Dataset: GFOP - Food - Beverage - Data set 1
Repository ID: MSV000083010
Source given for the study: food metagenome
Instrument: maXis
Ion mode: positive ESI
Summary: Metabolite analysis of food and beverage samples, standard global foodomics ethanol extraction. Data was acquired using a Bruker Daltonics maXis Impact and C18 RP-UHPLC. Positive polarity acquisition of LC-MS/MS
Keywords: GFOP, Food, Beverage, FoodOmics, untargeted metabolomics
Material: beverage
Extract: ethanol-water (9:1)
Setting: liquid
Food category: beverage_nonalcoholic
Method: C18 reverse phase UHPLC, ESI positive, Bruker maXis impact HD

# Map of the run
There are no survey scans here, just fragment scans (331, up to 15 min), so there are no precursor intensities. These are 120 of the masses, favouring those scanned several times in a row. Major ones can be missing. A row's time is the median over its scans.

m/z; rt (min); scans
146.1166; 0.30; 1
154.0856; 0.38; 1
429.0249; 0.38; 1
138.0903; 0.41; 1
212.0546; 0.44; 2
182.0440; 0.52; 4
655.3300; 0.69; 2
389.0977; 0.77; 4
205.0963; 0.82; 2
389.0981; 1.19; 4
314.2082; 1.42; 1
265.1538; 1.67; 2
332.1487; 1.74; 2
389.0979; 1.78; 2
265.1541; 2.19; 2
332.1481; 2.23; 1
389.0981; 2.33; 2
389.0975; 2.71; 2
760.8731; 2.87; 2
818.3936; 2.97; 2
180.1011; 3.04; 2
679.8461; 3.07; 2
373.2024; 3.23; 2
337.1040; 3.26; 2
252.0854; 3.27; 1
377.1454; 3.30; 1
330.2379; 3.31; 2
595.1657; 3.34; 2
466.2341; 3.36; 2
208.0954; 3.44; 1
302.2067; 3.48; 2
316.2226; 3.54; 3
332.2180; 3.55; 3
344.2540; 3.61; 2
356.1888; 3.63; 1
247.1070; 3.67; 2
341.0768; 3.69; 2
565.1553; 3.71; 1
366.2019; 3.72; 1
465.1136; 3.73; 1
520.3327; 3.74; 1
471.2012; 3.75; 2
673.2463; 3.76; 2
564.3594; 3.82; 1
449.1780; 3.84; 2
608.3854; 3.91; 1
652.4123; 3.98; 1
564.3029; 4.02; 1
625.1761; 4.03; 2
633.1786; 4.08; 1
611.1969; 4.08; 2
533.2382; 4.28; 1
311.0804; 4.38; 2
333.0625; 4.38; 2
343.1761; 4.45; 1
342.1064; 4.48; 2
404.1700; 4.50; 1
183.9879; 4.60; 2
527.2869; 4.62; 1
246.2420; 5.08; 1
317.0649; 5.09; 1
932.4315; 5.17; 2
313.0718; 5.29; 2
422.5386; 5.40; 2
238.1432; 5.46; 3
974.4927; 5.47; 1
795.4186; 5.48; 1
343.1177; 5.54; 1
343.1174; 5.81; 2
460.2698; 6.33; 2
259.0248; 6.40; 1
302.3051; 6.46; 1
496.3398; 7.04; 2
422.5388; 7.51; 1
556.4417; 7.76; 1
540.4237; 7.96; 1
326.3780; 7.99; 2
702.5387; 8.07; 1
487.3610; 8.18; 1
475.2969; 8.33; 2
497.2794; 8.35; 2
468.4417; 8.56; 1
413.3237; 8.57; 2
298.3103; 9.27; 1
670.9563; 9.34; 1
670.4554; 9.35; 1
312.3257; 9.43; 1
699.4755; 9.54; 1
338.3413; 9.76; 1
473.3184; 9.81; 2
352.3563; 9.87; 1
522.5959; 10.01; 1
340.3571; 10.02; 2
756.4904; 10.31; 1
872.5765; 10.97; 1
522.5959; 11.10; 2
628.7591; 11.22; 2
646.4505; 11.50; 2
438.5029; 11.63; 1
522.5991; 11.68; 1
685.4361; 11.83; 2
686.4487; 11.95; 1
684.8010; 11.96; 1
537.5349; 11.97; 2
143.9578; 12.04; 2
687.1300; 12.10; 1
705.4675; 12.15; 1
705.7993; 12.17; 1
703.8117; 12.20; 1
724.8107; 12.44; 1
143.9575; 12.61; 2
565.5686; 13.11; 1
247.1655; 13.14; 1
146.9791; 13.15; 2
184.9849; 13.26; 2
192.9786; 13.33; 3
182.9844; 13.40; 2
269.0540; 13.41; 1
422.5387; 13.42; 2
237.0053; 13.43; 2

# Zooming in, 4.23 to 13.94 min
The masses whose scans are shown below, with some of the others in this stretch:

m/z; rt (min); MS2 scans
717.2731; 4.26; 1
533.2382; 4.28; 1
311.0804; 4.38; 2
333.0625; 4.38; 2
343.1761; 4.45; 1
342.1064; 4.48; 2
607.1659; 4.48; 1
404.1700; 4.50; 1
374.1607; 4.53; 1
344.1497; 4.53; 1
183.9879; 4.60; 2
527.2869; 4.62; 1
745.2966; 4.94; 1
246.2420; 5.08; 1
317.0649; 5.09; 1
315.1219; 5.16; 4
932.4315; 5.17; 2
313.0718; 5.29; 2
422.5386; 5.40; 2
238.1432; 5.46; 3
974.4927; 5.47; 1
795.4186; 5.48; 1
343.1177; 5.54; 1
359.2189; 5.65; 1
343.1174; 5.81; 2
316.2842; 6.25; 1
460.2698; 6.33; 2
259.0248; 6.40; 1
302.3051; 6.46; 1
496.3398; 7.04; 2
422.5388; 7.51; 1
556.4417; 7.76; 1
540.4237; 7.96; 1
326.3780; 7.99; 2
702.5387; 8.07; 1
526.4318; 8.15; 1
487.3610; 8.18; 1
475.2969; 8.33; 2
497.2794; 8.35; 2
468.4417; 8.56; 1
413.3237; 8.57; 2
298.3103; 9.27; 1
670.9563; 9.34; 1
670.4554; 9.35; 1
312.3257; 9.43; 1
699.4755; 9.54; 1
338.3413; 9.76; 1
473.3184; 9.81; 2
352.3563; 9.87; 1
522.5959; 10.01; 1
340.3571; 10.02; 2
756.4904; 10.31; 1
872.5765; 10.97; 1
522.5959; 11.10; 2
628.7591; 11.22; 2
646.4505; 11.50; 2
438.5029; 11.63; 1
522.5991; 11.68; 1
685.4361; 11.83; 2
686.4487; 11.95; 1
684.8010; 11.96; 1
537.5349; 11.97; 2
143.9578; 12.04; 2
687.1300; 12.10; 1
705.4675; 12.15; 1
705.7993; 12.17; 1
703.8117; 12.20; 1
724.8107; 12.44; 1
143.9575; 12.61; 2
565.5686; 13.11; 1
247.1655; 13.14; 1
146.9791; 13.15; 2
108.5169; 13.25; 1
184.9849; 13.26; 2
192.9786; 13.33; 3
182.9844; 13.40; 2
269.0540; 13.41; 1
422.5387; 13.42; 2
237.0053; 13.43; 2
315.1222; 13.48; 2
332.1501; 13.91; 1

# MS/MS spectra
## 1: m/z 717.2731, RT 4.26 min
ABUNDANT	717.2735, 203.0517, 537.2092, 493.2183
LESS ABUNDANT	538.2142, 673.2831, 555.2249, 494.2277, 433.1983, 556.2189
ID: C34H46NaO15+; most likely C34H46O15 as [M+Na]+. No structure assigned. Confidence 0.90.
Annotated peaks: 203.0517 = C6H12NaO6+ | 537.2092 = C28H34NaO9+ | 673.2831 = C33H46NaO13+ (CO2 lost) | 717.2735 = precursor
Possible structures for C34H46O15 [M+Na]+ (probability): Nomilin glucoside, CC(=O)OC1CC(=O)OC(C)(C)C2CC(=O)C3(C)C(CCC(C)(C(OC4OC(CO)C(O)C(O)C4O)c4ccoc4)C34OC4C(=O)O)C12C 27% | none of these 73%

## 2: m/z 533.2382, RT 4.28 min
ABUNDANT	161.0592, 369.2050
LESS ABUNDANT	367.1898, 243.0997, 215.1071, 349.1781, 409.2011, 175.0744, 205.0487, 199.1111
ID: C28H37O10+; most likely C28H36O10 as [M+H]+. No structure assigned. Confidence 0.98.
Annotated peaks: 161.0592 = C10H9O2+ | 175.0744 = C11H11O2+ | 199.1111 = C14H15O+ | 205.0487 = C11H9O4+ | 243.0997 = C15H15O3+ | 349.1781 = C23H25O3+ | 367.1898 = C23H27O4+ | 369.2050 = C23H29O4+
Possible structures for C28H36O10 [M+H]+ (probability): Nomilinic acid, CC(=O)OC(CC(=O)O)C1(C)C(C(C)(C)O)CC(=O)C2(C)C1CCC1(C)C(c3ccoc3)OC(=O)C3OC312 48% | CC(=O)OC(C)(C)C1C(=O)CC2(C)C(CCC3(C)C(c4ccoc4)OC(=O)C4OC432)C1(C)C(O)CC(=O)O 6% | CC(=O)OC1CC2C(C)(C)OC(=O)CC(O)C2(C)C2C(O)CC3(C)C(c4ccoc4)OC(=O)C4OC43C12C 5% | none of these 41%

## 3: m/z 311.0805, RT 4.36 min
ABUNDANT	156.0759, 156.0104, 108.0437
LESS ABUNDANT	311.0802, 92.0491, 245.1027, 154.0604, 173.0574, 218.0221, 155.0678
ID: [M+H]+ of C12H14N4O4S, probably Sulfadimethoxine, COc1cc(NS(=O)(=O)c2ccc(N)cc2)nc(OC)n1. Confidence 0.79. Class: Benzene and substituted derivatives.
Annotated peaks: 92.0491 = C6H6N+ | 108.0437 = C6H6NO+ | 154.0604 = C6H8N3O2+ | 156.0104 = C6H6NO2S+ | 156.0759 = C6H10N3O2+ | 218.0221 = C6H8N3O4S+ (C6H7N lost) | 245.1027 = C12H13N4O2+ (H2O2S lost) | 311.0802 = precursor
Possible structures for C12H14N4O4S [M+H]+ (probability): Sulfadimethoxine, COc1cc(NS(=O)(=O)c2ccc(N)cc2)nc(OC)n1 79% | sulphamoprine, COc1cc(OC)nc(NS(=O)(=O)c2ccc(N)cc2)n1 9% | Sulfadoxine, COc1ncnc(NS(=O)(=O)c2ccc(N)cc2)c1OC 5% | none of these 7%

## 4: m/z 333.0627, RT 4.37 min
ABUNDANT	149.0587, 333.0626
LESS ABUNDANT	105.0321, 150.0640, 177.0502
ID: Comes out with scan 3, and the two masses fit one molecule, C12H14N4O4S, as [M+H]+ there and [M+Na]+ here. [M+Na]+ of C12H14N4O4S, probably Sulfadimethoxine, COc1cc(NS(=O)(=O)c2ccc(N)cc2)nc(OC)n1. Confidence 0.74. Class: Benzene and substituted derivatives. Another ion of the same compound would help confirm this.
Annotated peaks: 105.0321 = C7H5O+ | 149.0587 = C9H9O2+ | 333.0626 = precursor

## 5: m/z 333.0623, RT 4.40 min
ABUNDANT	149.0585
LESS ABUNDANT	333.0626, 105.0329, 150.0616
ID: Comes out with scan 3, and together they fit one molecule, C12H14N4O4S, as [M+H]+ there and [M+Na]+ here. [M+Na]+ of C12H14N4O4S, probably Sulfadimethoxine, COc1cc(NS(=O)(=O)c2ccc(N)cc2)nc(OC)n1. Confidence 0.74. Class: Benzene and substituted derivatives. Another ion of the same compound would help confirm this.
Annotated peaks: 105.0329 = C7H5O+ | 149.0585 = C9H9O2+ | 333.0626 = precursor

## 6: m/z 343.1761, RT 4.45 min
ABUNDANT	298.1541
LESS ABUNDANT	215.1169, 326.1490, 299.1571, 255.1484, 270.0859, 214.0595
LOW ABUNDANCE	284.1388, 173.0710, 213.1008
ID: Tentatively Polonimide C, CC(C)CC1NC(=O)C(CCC(N)=O)n2c1nc1ccccc1c2=O or a related isomer (C18H22N4O3, [M+H]+). Confidence 0.51. Class: Diazanaphthalenes.
Annotated peaks: 213.1008 = C13H13N2O+ | 214.0595 = C11H8N3O2+ | 215.1169 = C13H15N2O+ | 255.1484 = C16H19N2O+ (C2H4N2O2 lost) | 270.0859 = C14H12N3O3+ (C4H11N lost) | 284.1388 = C16H18N3O2+ (C2H5NO lost) | 298.1541 = C17H20N3O2+ (CH3NO lost) | 326.1490 = C18H20N3O3+ (NH3 lost)
Possible structures for C18H22N4O3 [M+H]+ (probability): Polonimide C, CC(C)CC1NC(=O)C(CCC(N)=O)n2c1nc1ccccc1c2=O 41% | CCC(C)C1NC(=O)C(CCC(N)=O)n2c1nc1ccccc1c2=O 21% | none of these 38%

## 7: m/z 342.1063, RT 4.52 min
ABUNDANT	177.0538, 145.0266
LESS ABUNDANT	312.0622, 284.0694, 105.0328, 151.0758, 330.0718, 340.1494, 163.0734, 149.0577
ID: Formula: undetermined. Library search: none.

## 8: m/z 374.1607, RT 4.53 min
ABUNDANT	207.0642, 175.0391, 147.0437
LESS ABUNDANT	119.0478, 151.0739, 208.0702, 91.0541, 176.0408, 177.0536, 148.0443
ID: Composition C20H24NO6+; not identified further. Confidence 1.00. Class: Cinnamic acids and derivatives.
Annotated peaks: 91.0541 = C7H7+ | 119.0478 = C8H7O+ | 147.0437 = C9H7O2+ | 151.0739 = C9H11O2+ | 177.0536 = C10H9O3+ | 207.0642 = C11H11O4+

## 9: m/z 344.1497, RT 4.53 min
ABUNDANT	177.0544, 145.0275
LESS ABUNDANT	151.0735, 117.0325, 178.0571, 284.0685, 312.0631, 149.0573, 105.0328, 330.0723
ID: Tentative: n-feruloyl-3-methoxytyramine (C19H21NO5, [M+H]+), COc1cc(C=CC(O)=NCCc2ccc(O)c(OC)c2)ccc1O, or a close isomer.
Annotated peaks: 117.0325 = C8H5O+ | 145.0275 = C9H5O2+ | 151.0735 = C9H11O2+ | 177.0544 = C10H9O3+

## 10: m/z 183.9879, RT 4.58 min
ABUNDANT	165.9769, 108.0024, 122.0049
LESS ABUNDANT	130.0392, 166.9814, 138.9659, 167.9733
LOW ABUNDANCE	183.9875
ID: Tentatively 2-hydroxysulfanyl-1,3-benzothiazole, OSc1nc2ccccc2s1 (C7H5NOS2, [M+H]+). Confidence 0.60.
Annotated peaks: 108.0024 = C6H4S+• | 122.0049 = C6H4NS+ (CH2OS lost) | 165.9769 = C7H4NS2+ (H2O lost) | 183.9875 = precursor
Possible structures for C7H5NOS2 [M+H]+ (probability): 2-hydroxysulfanyl-1,3-benzothiazole, OSc1nc2ccccc2s1 60% | none of these 40%

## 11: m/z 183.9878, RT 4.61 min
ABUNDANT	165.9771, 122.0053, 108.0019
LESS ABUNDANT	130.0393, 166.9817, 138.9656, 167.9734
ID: Tentatively 2-hydroxysulfanyl-1,3-benzothiazole, OSc1nc2ccccc2s1 (C7H5NOS2, [M+H]+). Confidence 0.60.
Annotated peaks: 108.0019 = C6H4S+• | 122.0053 = C6H4NS+ (CH2OS lost) | 165.9771 = C7H4NS2+ (H2O lost)
Possible structures for C7H5NOS2 [M+H]+ (probability): 2-hydroxysulfanyl-1,3-benzothiazole, OSc1nc2ccccc2s1 60% | none of these 40%

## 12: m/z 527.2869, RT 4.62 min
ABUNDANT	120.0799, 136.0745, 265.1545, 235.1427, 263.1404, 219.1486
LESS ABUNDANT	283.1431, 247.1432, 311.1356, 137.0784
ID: C28H39N4O6+; most likely C28H38N4O6 as [M+H]+. No structure assigned. Confidence 0.99. Class: Polypeptides.
Annotated peaks: 120.0799 = C8H10N+ | 136.0745 = C8H10NO+ | 219.1486 = C13H19N2O+ | 235.1427 = C13H19N2O2+ | 247.1432 = C14H19N2O2+ | 265.1545 = C14H21N2O3+ | 283.1431 = C17H19N2O2+ | 311.1356 = C18H19N2O3+
Possible structures for C28H38N4O6 [M+H]+ (probability): CC(C)C(N)C(=O)NC(Cc1ccc(O)cc1)C(=O)NC(Cc1ccccc1)C(=O)NC(C(=O)O)C(C)C (in silico) 19% | none of these 81%

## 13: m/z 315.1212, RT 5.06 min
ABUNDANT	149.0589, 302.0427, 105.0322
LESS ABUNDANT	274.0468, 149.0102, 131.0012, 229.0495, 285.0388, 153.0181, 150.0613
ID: [M+H]+ of C18H18O5, probably Diethylene glycol dibenzoate, O=C(OCCOCCOC(=O)c1ccccc1)c1ccccc1. A better scan would help confirm this. Confidence 0.77.
Annotated peaks: 105.0322 = C7H5O+ benzoyl | 149.0589 = C9H9O2+ | 153.0181 = C7H5O4+ | 229.0495 = C13H9O4+ (C5H10O lost)
Possible structures for C18H18O5 [M+H]+ (probability): Diethylene glycol dibenzoate, O=C(OCCOCCOC(=O)c1ccccc1)c1ccccc1 77% | none of these 23%

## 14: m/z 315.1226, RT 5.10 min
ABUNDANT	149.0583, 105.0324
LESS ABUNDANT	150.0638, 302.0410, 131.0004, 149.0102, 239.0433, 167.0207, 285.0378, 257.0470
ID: [M+H]+ of C18H18O5, probably Diethylene glycol dibenzoate, O=C(OCCOCCOC(=O)c1ccccc1)c1ccccc1. A better scan would help confirm this. Confidence 0.77.
Annotated peaks: 105.0324 = C7H5O+ benzoyl | 149.0583 = C9H9O2+
Possible structures for C18H18O5 [M+H]+ (probability): Diethylene glycol dibenzoate, O=C(OCCOCCOC(=O)c1ccccc1)c1ccccc1 77% | none of these 23%

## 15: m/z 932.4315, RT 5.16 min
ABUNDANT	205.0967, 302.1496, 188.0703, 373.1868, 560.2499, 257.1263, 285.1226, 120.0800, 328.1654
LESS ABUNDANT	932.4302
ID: Small ions: 120.0800 C8H10N+. Often a marker: 120.0800 (phenylalanine immonium); isomers are possible. Formula: undetermined. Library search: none.

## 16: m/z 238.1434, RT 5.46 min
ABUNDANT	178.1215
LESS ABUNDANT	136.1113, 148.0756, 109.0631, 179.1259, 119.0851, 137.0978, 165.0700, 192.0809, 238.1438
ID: C13H20NO3+; most likely C13H19NO3 as [M+H]+. No structure assigned. Confidence 0.85.
Annotated peaks: 119.0851 = C9H11+ | 136.1113 = C9H14N+ | 148.0756 = C9H10NO+ (C4H10O2 lost) | 178.1215 = C11H16NO+ (C2H4O2 lost) | 238.1438 = precursor

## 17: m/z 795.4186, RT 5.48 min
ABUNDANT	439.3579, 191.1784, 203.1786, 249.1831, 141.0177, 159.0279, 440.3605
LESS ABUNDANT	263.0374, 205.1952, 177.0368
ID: Best ion formula, uncertain: C41H63O15+. Confidence 0.90.
Annotated peaks: 141.0177 = C6H5O4+ | 159.0279 = C6H7O5+ | 191.1784 = C14H23+ | 203.1786 = C15H23+ | 249.1831 = C16H25O2+ | 263.0374 = C9H11O9+

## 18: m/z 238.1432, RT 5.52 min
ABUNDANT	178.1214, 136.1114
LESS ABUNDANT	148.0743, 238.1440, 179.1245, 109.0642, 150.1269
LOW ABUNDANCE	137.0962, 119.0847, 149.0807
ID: C13H20NO3+; most likely C13H19NO3 as [M+H]+. No structure assigned. Confidence 0.85.
Annotated peaks: 109.0642 = C7H9O+ | 119.0847 = C9H11+ | 136.1114 = C9H14N+ | 137.0962 = C9H13O+ | 148.0743 = C9H10NO+ (C4H10O2 lost) | 150.1269 = C10H16N+ (C3H4O3 lost) | 178.1214 = C11H16NO+ (C2H4O2 lost) | 238.1440 = precursor

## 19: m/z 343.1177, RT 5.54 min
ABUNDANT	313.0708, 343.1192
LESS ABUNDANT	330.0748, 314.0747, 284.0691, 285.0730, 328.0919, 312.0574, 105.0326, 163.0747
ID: Best ion formula, uncertain: C19H19O6+. A better scan would help confirm this.

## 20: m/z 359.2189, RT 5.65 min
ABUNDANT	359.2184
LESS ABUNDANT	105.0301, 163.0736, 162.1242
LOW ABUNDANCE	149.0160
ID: Best ion formula, uncertain: C20H32NaO4+. Confidence 0.86.
Annotated peaks: 105.0301 = C5H6NaO+ | 163.0736 = C10H11O2+ | 359.2184 = precursor

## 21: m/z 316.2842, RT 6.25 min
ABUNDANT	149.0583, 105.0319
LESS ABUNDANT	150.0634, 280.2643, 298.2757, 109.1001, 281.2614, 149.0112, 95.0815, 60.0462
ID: Best ion formula, uncertain: C18H38NO3+.

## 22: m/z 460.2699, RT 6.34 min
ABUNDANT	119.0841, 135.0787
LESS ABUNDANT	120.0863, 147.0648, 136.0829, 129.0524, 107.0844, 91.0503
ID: Best ion formula, uncertain: C26H38NO6+. A better scan would help confirm this. Confidence 0.77.
Annotated peaks: 107.0844 = C8H11+ | 119.0841 = C9H11+ | 135.0787 = C9H11O+ | 147.0648 = C6H11O4+

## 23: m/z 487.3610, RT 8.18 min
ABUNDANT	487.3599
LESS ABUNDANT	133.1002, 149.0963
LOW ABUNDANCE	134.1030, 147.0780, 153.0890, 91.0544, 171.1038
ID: C25H52NaO7+; most likely C25H52O7 as [M+Na]+. No structure assigned. Another ion of the same compound would help confirm this. Confidence 0.86.
Annotated peaks: 91.0544 = C7H7+ | 133.1002 = C10H13+ | 487.3599 = precursor

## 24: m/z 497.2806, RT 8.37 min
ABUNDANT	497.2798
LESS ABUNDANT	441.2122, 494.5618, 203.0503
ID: Best ion formula, uncertain: C32H37N2O3+. A better scan would help confirm this.

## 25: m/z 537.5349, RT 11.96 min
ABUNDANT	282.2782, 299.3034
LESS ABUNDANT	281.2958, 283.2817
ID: Tentatively N-[2-(hexadecanoylamino)ethyl]hexadecanamide, CCCCCCCCCCCCCCCC(=O)NCCNC(=O)CCCCCCCCCCCCCCC or a related isomer (C34H68N2O2, [M+H]+). Confidence 0.60. Class: Fatty Acyls. A better scan would help confirm this.
Annotated peaks: 282.2782 = C18H36NO+ | 299.3034 = C18H39N2O+

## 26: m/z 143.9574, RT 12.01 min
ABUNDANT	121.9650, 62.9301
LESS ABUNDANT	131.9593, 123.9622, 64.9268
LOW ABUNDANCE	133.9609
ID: Likely inorganic or metal-containing ion. Confidence 0.80.

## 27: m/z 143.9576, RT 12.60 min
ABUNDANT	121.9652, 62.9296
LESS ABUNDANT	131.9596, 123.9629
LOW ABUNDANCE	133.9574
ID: Likely inorganic or metal-containing ion. Confidence 0.80.

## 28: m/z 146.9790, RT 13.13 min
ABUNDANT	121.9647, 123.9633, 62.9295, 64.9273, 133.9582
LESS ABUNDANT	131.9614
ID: Likely inorganic or metal-containing ion. Confidence 0.80.

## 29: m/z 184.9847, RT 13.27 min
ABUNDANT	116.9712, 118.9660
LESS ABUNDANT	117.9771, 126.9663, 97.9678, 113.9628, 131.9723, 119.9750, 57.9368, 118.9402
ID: Likely inorganic or metal-containing ion. Confidence 0.80.

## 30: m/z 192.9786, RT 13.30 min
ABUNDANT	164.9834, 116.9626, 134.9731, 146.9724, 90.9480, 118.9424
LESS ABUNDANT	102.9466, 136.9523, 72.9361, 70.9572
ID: Likely inorganic or metal-containing ion. Confidence 0.80.

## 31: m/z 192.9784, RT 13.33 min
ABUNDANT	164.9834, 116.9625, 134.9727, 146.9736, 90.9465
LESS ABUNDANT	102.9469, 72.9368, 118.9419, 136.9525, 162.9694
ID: Likely inorganic or metal-containing ion. Confidence 0.80.

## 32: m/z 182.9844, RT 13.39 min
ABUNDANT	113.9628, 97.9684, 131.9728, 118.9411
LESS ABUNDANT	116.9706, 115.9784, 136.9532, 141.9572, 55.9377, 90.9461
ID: Likely inorganic or metal-containing ion. Confidence 0.80.

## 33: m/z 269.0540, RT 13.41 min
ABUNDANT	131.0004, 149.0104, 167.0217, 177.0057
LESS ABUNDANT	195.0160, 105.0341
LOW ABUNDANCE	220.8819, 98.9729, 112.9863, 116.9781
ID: Likely metal adduct ion. Confidence 0.70.

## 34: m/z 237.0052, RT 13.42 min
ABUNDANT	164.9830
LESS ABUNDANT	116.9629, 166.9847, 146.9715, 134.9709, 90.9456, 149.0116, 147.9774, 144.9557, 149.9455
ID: Likely inorganic or metal-containing ion. Confidence 0.80.

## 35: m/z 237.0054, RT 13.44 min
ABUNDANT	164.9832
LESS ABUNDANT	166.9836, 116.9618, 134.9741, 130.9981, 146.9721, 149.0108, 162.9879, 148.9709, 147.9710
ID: Likely inorganic or metal-containing ion. Confidence 0.80.

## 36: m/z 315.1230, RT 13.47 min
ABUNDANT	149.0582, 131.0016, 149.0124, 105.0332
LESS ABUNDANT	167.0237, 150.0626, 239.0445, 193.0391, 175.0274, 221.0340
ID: Diethylene glycol dibenzoate, O=C(OCCOCCOC(=O)c1ccccc1)c1ccccc1 or a close isomer (C18H18O5, [M+H]+). Some main peaks are unassigned, so the spectrum may be mixed.

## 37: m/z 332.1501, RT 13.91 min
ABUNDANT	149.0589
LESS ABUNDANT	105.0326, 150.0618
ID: Likely Diethylene glycol dibenzoate, O=C(OCCOCCOC(=O)c1ccccc1)c1ccccc1 or a close isomer (C18H18O5, [M+NH4]+). Confidence 0.89. Class: Benzene and substituted derivatives.
Annotated peaks: 105.0326 = C7H5O+ | 149.0589 = C9H9O2+
Possible structures for C18H18O5 [M+NH4]+ (probability): Diethylene glycol dibenzoate, O=C(OCCOCCOC(=O)c1ccccc1)c1ccccc1 49% | none of these 51%

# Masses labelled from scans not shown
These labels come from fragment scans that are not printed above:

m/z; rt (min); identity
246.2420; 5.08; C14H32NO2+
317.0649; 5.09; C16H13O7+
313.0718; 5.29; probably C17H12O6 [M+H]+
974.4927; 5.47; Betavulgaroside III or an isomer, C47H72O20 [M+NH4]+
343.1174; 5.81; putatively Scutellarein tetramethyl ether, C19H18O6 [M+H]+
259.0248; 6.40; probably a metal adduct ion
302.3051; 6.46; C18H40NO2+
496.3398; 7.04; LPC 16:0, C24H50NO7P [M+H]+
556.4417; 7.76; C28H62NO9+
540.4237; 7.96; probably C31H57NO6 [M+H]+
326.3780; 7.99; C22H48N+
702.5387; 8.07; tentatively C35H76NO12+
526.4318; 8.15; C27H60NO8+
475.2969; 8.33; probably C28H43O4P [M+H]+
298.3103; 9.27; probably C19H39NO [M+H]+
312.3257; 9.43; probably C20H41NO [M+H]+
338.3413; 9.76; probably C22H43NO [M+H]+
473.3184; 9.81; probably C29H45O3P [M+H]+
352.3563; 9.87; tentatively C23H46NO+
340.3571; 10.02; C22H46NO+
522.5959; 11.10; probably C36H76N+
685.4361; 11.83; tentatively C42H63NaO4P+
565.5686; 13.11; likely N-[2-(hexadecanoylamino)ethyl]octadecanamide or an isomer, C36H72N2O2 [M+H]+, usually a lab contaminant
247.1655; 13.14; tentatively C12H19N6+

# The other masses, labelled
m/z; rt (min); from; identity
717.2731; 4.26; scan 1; probably C34H46O15 [M+Na]+
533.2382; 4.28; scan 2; probably C28H36O10 [M+H]+
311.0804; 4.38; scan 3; likely Sulfadimethoxine, C12H14N4O4S [M+H]+, often an added standard
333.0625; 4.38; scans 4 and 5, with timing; probably [M+Na]+ of the molecule that gives 311.0804 (likely Sulfadimethoxine), often an added standard
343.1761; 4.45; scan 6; tentatively Polonimide C or an isomer, C18H22N4O3 [M+H]+
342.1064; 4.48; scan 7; no label
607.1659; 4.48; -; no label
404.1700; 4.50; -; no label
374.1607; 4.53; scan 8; C20H24NO6+
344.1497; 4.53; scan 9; tentatively n-feruloyl-3-methoxytyramine or an isomer, C19H21NO5 [M+H]+
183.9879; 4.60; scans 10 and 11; tentatively 2-hydroxysulfanyl-1,3-benzothiazole, C7H5NOS2 [M+H]+, usually a lab contaminant
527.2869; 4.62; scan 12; probably C28H38N4O6 [M+H]+
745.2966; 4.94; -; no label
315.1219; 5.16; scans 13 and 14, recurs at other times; likely Diethylene glycol dibenzoate, C18H18O5 [M+H]+, usually a lab contaminant (perhaps background, or a peak's tail)
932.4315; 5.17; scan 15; no label
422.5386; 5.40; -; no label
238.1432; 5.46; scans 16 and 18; probably C13H19NO3 [M+H]+
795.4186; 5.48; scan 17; tentatively C41H63O15+
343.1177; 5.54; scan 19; tentatively C19H19O6+
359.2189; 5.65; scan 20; tentatively C20H32NaO4+
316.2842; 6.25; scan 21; tentatively C18H38NO3+
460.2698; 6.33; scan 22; tentatively C26H38NO6+
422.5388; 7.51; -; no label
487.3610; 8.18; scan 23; probably C25H52O7 [M+Na]+
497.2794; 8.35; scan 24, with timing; tentatively C32H37N2O3+, though it may just be [M+Na]+ of the molecule that gives 475.2969 (C28H43O4P)
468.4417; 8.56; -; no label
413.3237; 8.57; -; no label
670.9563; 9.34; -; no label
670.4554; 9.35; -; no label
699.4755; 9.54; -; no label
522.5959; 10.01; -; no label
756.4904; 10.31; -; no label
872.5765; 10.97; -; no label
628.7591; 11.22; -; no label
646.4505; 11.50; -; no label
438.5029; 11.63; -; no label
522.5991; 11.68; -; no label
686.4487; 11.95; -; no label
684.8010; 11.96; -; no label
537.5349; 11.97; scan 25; tentatively N-[2-(hexadecanoylamino)ethyl]hexadecanamide or an isomer, C34H68N2O2 [M+H]+, usually a lab contaminant
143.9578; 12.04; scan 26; probably an inorganic or metal-containing ion
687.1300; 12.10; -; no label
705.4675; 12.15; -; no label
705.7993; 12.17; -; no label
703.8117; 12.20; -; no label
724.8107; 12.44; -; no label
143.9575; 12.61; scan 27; probably an inorganic or metal-containing ion
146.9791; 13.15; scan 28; probably an inorganic or metal-containing ion
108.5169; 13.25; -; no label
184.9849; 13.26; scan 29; probably an inorganic or metal-containing ion
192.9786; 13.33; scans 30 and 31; probably an inorganic or metal-containing ion
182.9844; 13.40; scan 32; probably an inorganic or metal-containing ion
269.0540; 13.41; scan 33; probably a metal adduct ion
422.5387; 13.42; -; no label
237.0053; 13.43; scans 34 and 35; probably an inorganic or metal-containing ion
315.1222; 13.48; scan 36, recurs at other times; likely Diethylene glycol dibenzoate or an isomer, C18H18O5 [M+H]+ (the spectrum may be mixed), usually a lab contaminant (perhaps background, or a peak's tail)
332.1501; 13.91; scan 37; likely Diethylene glycol dibenzoate or an isomer, C18H18O5 [M+NH4]+, usually a lab contaminant

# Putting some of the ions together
- At 4.38 min, 2 masses probably come from one molecule, likely Sulfadimethoxine (C12H14N4O4S), often an added standard: 311.0804 [M+H]+ and 333.0625 [M+Na]+.